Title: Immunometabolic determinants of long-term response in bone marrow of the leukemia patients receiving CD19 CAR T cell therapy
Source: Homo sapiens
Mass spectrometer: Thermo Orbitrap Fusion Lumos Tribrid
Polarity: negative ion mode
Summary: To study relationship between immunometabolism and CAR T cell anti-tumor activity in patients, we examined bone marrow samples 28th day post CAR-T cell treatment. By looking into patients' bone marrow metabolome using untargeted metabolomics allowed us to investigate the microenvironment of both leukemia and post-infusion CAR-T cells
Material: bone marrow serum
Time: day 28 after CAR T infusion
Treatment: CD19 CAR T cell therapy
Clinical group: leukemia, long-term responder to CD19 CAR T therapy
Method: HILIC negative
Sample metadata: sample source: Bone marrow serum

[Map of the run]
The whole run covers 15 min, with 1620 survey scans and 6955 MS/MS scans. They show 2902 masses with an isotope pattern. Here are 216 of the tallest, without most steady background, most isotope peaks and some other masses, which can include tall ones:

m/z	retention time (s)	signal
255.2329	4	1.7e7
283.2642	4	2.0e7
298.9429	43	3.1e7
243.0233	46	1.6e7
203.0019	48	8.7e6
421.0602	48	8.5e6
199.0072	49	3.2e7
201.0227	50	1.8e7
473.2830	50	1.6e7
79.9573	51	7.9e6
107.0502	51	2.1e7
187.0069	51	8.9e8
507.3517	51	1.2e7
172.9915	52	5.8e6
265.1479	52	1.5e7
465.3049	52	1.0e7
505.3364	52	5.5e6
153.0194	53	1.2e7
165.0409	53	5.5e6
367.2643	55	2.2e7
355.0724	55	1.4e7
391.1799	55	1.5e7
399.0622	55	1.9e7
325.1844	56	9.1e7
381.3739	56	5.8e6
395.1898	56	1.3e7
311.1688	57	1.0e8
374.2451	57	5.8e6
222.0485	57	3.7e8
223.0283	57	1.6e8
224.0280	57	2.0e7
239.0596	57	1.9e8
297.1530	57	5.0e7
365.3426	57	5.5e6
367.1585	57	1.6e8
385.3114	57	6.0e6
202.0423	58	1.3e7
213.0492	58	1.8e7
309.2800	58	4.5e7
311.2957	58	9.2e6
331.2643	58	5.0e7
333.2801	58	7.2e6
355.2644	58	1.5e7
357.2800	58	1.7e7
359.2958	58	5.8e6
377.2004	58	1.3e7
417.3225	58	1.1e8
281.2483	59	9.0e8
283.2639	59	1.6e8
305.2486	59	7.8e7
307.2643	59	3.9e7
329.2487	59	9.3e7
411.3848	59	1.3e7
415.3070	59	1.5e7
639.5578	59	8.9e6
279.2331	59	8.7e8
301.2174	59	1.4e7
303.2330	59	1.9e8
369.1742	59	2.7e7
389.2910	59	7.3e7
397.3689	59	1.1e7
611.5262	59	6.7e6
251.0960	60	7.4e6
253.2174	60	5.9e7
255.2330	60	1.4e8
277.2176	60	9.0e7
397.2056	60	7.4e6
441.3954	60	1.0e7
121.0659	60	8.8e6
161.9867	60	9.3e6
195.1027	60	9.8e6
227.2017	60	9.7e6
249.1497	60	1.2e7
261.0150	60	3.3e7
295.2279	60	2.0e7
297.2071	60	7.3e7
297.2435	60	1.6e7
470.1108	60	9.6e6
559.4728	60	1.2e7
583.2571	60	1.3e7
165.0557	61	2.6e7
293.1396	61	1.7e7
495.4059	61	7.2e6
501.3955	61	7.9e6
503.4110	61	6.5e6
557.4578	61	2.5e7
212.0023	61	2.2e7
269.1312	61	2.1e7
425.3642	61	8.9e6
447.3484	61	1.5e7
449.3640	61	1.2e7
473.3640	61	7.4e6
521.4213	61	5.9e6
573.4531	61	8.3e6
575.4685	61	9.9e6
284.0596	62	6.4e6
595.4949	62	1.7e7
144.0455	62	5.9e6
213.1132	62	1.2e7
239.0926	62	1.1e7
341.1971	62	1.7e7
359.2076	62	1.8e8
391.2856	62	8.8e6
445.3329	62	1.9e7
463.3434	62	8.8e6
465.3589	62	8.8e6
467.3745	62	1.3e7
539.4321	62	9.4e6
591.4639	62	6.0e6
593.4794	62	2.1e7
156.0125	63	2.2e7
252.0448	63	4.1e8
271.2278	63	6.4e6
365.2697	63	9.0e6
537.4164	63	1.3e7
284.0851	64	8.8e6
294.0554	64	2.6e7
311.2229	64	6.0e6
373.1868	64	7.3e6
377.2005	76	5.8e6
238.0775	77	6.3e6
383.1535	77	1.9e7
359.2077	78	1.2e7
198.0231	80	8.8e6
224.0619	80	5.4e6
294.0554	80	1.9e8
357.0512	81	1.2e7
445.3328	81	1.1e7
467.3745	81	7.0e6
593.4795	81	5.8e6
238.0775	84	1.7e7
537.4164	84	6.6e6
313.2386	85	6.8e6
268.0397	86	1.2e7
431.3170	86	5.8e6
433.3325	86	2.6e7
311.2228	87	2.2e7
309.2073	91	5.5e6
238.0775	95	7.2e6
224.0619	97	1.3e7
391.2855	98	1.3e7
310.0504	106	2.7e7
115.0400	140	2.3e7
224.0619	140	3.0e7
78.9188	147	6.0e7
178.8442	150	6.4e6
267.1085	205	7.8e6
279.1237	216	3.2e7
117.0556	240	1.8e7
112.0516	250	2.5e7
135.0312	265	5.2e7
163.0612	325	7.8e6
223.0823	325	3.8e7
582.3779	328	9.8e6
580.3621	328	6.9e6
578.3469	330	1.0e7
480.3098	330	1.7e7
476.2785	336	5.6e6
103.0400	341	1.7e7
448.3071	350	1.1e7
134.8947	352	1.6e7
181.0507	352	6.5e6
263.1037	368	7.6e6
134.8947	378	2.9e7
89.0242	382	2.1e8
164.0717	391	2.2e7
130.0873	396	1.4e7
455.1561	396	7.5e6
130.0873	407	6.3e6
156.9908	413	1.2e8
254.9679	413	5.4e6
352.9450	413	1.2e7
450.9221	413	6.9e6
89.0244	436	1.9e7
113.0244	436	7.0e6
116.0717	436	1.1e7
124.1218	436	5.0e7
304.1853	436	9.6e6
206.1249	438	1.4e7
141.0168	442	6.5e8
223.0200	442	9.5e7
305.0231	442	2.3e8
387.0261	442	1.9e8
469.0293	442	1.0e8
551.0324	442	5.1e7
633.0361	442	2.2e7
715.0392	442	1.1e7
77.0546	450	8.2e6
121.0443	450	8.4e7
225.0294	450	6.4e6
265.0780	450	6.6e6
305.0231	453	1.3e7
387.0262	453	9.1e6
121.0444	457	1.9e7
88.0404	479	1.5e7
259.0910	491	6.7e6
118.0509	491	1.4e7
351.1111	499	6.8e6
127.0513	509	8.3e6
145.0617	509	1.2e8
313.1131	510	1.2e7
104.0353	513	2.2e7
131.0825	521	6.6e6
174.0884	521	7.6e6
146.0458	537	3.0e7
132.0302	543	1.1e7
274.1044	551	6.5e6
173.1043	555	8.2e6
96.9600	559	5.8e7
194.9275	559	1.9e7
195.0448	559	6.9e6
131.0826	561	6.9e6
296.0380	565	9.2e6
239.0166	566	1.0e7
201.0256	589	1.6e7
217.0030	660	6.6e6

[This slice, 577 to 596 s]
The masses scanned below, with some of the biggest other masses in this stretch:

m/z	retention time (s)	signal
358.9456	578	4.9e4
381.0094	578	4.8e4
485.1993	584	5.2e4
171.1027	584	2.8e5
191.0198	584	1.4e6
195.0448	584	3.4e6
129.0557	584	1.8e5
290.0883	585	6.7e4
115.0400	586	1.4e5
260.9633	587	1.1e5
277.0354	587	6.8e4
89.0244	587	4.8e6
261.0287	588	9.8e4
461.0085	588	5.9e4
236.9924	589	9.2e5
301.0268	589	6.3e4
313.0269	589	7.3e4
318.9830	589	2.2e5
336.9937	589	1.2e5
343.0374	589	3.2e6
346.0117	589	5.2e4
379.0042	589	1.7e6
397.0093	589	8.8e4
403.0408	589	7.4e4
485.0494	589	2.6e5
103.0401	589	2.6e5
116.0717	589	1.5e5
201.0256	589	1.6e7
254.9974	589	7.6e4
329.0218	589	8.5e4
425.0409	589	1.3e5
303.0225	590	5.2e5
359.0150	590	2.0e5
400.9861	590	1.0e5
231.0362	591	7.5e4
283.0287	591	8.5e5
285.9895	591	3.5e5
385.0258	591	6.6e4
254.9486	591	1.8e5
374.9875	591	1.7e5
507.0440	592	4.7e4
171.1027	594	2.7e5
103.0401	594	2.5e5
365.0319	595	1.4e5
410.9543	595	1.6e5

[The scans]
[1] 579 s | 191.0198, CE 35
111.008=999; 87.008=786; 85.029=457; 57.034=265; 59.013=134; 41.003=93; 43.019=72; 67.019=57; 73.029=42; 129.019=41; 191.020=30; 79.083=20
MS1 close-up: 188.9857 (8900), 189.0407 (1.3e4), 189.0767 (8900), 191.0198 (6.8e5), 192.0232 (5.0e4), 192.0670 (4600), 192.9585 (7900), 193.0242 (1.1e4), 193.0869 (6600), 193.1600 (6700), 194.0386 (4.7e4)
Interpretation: [M-H]- of Citric acid (C6H8O7); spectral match. O=C(O)CC(O)(CC(=O)O)C(=O)O. Class: Carboxylic acids and derivatives.
Assigned peaks: 191.020 C6H7O7- precursor; 129.019 C5H5O4-; 111.008 C5H3O3-; 87.008 C3H3O3-; 85.029 C4H5O2-; 67.019 C4H3O-; 59.013 C2H3O2- acetate or sugar cross-ring ion; 57.034 C3H5O-; 43.019 C2H3O-; 41.003 C2HO-

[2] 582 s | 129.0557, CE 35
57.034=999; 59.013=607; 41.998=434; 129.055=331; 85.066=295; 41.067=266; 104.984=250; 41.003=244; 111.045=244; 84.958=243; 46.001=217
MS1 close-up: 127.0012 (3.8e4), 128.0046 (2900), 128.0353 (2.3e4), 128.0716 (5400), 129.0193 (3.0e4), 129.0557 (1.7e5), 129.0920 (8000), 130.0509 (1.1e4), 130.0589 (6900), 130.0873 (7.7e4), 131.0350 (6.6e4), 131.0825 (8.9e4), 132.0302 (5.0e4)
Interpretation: Ion formula C6H9O3-; adduct and structure open. Estimated probability 1.00.
Assigned peaks: 129.055 C6H9O3- precursor; 111.045 C6H7O2-; 85.066 C5H9O-; 59.013 C2H3O2-; 57.034 C3H5O-; 41.003 C2HO-

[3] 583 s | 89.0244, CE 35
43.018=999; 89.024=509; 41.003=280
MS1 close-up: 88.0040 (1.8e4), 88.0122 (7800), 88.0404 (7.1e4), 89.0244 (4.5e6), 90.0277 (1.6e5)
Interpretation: Ion formula C3H5O3-; adduct and structure open. May be an in-source fragment. Estimated probability 1.00.
Assigned peaks: 89.024 C3H5O3- precursor; 43.018 C2H3O-; 41.003 C2HO-

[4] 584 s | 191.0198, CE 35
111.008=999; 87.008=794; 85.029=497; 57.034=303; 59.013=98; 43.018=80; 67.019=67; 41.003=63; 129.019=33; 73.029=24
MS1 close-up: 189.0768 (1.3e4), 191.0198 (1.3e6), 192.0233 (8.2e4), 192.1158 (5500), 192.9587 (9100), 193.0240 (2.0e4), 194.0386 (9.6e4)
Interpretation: C6H8O7, seen as [M-H]-. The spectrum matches Citric acid, O=C(O)CC(O)(CC(=O)O)C(=O)O (MSI level 2). Belongs to Organic acids and derivatives > Carboxylic acids and derivatives.
Assigned peaks: 129.019 C5H5O4-; 111.008 C5H3O3-; 87.008 C3H3O3-; 85.029 C4H5O2-; 67.019 C4H3O-; 59.013 C2H3O2- acetate or sugar cross-ring ion; 57.034 C3H5O-; 43.018 C2H3O-; 41.003 C2HO-

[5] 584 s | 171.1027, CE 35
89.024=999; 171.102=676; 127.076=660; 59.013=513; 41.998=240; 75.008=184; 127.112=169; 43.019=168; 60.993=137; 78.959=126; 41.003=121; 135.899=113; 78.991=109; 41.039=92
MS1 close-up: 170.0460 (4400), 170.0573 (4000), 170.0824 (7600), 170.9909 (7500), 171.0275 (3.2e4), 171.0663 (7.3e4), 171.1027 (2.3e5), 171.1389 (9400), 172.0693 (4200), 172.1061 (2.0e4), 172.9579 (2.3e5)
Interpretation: Ion formula C9H15O3-; adduct and structure open. Estimated probability 1.00.
Assigned peaks: 171.102 C9H15O3- precursor; 127.112 C8H15O-; 127.076 C7H11O2-; 89.024 C3H5O3-; 75.008 C2H3O3-; 60.993 CHO3-; 59.013 C2H3O2-; 43.019 C2H3O-; 41.039 C3H5-; 41.003 C2HO-

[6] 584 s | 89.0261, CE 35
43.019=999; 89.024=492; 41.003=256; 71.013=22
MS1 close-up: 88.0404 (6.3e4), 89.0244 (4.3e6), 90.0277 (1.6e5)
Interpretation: Ion formula C3H5O3-; adduct and structure open. Estimated probability 0.92.
Assigned peaks: 89.024 C3H5O3- precursor; 43.019 C2H3O-; 41.003 C2HO-

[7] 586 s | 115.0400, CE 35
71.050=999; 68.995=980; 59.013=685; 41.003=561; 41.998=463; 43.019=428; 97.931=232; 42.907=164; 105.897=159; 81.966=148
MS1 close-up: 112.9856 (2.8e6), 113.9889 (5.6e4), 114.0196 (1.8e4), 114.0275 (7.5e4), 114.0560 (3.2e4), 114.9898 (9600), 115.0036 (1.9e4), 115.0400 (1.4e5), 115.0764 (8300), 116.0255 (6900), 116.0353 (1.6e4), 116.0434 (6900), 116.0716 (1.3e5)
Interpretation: Ion formula C5H7O3-; adduct and structure open. Estimated probability 1.00.
Assigned peaks: 71.050 C4H7O-; 59.013 C2H3O2-; 43.019 C2H3O-; 41.003 C2HO-

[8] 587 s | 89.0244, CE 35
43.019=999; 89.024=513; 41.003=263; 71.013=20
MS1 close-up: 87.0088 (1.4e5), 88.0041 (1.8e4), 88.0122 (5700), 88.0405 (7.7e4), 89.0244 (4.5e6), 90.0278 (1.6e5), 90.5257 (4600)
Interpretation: Ion formula C3H5O3-; adduct and structure open. May be an in-source fragment. Estimated probability 1.00.
Assigned peaks: 89.024 C3H5O3- precursor; 43.019 C2H3O-; 41.003 C2HO-

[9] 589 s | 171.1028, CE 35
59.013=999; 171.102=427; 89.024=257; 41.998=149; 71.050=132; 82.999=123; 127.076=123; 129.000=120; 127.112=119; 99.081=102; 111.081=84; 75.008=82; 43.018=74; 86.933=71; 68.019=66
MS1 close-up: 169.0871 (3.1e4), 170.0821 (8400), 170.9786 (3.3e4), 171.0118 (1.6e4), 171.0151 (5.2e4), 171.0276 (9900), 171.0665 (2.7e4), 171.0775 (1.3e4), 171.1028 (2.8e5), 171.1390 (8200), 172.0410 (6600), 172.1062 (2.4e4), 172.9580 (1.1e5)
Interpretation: Ion formula C9H15O3-; adduct and structure open. Estimated probability 1.00.
Assigned peaks: 171.102 C9H15O3- precursor; 127.112 C8H15O-; 127.076 C7H11O2-; 111.081 C7H11O-; 99.081 C6H11O-; 89.024 C3H5O3-; 75.008 C2H3O3-; 71.050 C4H7O-; 59.013 C2H3O2-; 43.018 C2H3O-

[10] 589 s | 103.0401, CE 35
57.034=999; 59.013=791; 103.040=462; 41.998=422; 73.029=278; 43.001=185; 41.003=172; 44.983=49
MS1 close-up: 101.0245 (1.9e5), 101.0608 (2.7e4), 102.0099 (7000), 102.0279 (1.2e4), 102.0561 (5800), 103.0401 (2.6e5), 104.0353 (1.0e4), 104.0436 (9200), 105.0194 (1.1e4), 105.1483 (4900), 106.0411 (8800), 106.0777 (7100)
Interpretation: Ion formula C4H7O3-; adduct and structure open. Estimated probability 1.00.
Assigned peaks: 103.040 C4H7O3- precursor; 73.029 C3H5O2-; 59.013 C2H3O2-; 57.034 C3H5O-; 41.003 C2HO-

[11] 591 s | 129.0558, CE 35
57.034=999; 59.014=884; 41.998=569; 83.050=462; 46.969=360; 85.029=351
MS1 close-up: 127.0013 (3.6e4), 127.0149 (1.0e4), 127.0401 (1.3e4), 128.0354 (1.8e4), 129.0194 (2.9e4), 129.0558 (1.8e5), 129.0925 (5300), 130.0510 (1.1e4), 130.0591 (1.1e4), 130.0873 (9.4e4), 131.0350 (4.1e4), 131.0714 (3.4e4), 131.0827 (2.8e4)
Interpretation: Ion formula C6H9O3-; adduct and structure open. Estimated probability 1.00.
Assigned peaks: 85.029 C4H5O2-; 83.050 C5H7O-; 59.014 C2H3O2-; 57.034 C3H5O-

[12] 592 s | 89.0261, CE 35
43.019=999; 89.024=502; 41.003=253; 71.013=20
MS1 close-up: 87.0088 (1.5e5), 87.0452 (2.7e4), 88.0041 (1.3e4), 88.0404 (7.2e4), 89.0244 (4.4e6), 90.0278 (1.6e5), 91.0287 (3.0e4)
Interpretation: Ion formula C3H5O3-; adduct and structure open. Estimated probability 0.92.
Assigned peaks: 89.024 C3H5O3- precursor; 43.019 C2H3O-; 41.003 C2HO-

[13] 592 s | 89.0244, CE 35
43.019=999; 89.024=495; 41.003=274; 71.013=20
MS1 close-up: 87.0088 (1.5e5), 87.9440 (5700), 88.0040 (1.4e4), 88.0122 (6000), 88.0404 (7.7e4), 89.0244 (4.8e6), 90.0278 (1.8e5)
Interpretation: Ion formula C3H5O3-; adduct and structure open. May be an in-source fragment. Estimated probability 1.00.
Assigned peaks: 89.024 C3H5O3- precursor; 43.019 C2H3O-; 41.003 C2HO-

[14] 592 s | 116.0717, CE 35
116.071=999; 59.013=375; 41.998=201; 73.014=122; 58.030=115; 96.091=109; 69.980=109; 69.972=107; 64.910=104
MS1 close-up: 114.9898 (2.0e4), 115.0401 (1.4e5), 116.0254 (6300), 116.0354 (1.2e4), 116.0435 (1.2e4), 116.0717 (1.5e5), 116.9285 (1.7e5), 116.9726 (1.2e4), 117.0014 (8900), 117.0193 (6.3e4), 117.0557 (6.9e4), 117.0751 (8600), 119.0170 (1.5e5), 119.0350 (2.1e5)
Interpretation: Likely formula C5H11NO2 ([M-H]-, ion C5H10NO2-). Estimated probability 0.96.
Assigned peaks: 116.071 C5H10NO2- precursor; 59.013 C2H3O2-; 58.030 C2H4NO-; 41.998 CNO-

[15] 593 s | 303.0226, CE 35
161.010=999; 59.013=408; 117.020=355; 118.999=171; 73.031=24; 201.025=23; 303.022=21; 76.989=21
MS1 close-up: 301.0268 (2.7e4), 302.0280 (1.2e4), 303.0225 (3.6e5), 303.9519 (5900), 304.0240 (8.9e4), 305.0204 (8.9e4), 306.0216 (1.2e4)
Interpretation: Best formula C9H12N4O4S2 as [M-H]-; not identified further.
Assigned peaks: 303.022 C9H11N4O4S2- precursor; 118.999 C4H7S2-; 59.013 C2H3O2-

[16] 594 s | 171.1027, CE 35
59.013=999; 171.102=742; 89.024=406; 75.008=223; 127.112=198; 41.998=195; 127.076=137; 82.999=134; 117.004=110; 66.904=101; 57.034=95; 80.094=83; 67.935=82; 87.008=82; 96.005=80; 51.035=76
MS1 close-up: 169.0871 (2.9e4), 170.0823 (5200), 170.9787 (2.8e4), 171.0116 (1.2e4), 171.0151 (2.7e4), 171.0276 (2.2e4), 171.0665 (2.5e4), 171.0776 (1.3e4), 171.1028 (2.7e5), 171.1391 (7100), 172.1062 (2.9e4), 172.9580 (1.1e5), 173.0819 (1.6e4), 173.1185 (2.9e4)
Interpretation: Ion formula C9H15O3-; adduct and structure open. Estimated probability 1.00.
Assigned peaks: 171.102 C9H15O3- precursor; 127.112 C8H15O-; 127.076 C7H11O2-; 89.024 C3H5O3-; 87.008 C3H3O3-; 75.008 C2H3O3-; 59.013 C2H3O2-; 57.034 C3H5O-

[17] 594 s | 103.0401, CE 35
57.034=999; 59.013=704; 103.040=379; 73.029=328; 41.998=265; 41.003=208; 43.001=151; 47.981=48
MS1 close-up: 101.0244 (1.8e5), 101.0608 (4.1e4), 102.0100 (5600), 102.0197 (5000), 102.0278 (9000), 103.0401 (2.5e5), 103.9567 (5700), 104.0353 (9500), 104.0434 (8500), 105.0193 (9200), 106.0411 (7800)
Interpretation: Ion formula C4H7O3-; adduct and structure open. Estimated probability 1.00.
Assigned peaks: 103.040 C4H7O3- precursor; 73.029 C3H5O2-; 59.013 C2H3O2-; 57.034 C3H5O-; 41.003 C2HO-

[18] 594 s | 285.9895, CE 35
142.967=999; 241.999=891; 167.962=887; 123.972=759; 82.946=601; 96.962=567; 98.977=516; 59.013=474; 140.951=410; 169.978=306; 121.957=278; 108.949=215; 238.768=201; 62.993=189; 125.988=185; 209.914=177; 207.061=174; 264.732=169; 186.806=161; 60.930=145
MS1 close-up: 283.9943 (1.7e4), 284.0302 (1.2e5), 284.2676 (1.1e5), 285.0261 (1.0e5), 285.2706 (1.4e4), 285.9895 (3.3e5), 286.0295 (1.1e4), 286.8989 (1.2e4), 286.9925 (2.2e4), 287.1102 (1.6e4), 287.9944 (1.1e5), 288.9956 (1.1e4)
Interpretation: Likely inorganic or metal-containing ion. Estimated probability 0.80.

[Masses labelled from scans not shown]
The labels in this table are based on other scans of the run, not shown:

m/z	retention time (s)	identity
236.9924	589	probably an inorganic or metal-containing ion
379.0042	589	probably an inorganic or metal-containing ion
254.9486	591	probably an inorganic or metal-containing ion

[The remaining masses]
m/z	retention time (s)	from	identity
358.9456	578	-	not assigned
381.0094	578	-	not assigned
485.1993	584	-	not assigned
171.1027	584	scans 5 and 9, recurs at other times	C9H15O3- (perhaps background, or a peak's tail)
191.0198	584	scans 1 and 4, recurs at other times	putatively Citric acid, C6H8O7 [M-H]- (perhaps background, or a peak's tail)
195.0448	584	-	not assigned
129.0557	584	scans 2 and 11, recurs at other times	C6H9O3- (perhaps background, or a peak's tail)
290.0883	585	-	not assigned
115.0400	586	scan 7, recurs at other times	C5H7O3- (perhaps background, or a peak's tail)
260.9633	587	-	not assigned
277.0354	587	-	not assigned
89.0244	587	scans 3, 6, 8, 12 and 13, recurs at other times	C3H5O3- (perhaps background, or a peak's tail)
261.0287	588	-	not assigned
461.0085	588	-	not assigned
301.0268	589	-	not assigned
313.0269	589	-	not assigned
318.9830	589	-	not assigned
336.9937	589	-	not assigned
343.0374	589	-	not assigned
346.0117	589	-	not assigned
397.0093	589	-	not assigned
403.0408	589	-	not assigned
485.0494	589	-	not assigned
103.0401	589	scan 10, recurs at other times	C4H7O3- (perhaps background, or a peak's tail)
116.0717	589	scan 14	probably C5H11NO2 [M-H]-
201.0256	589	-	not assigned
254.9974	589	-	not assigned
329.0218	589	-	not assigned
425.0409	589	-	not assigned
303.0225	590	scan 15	probably C9H12N4O4S2 [M-H]-
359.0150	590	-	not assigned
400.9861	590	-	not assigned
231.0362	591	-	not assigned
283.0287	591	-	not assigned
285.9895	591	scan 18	probably an inorganic or metal-containing ion
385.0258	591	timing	probably [M-H+CH3COONa]- of the molecule that gives 303.0225 (C9H12N4O4S2)
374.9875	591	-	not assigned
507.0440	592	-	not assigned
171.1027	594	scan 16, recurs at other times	C9H15O3- (perhaps background, or a peak's tail)
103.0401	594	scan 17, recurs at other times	C4H7O3- (perhaps background, or a peak's tail)
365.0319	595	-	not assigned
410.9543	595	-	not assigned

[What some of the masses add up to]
- At 590 s, 2 masses probably come from one molecule, C9H12N4O4S2: 303.0225 [M-H]- and 385.0258 [M-H+CH3COONa]-.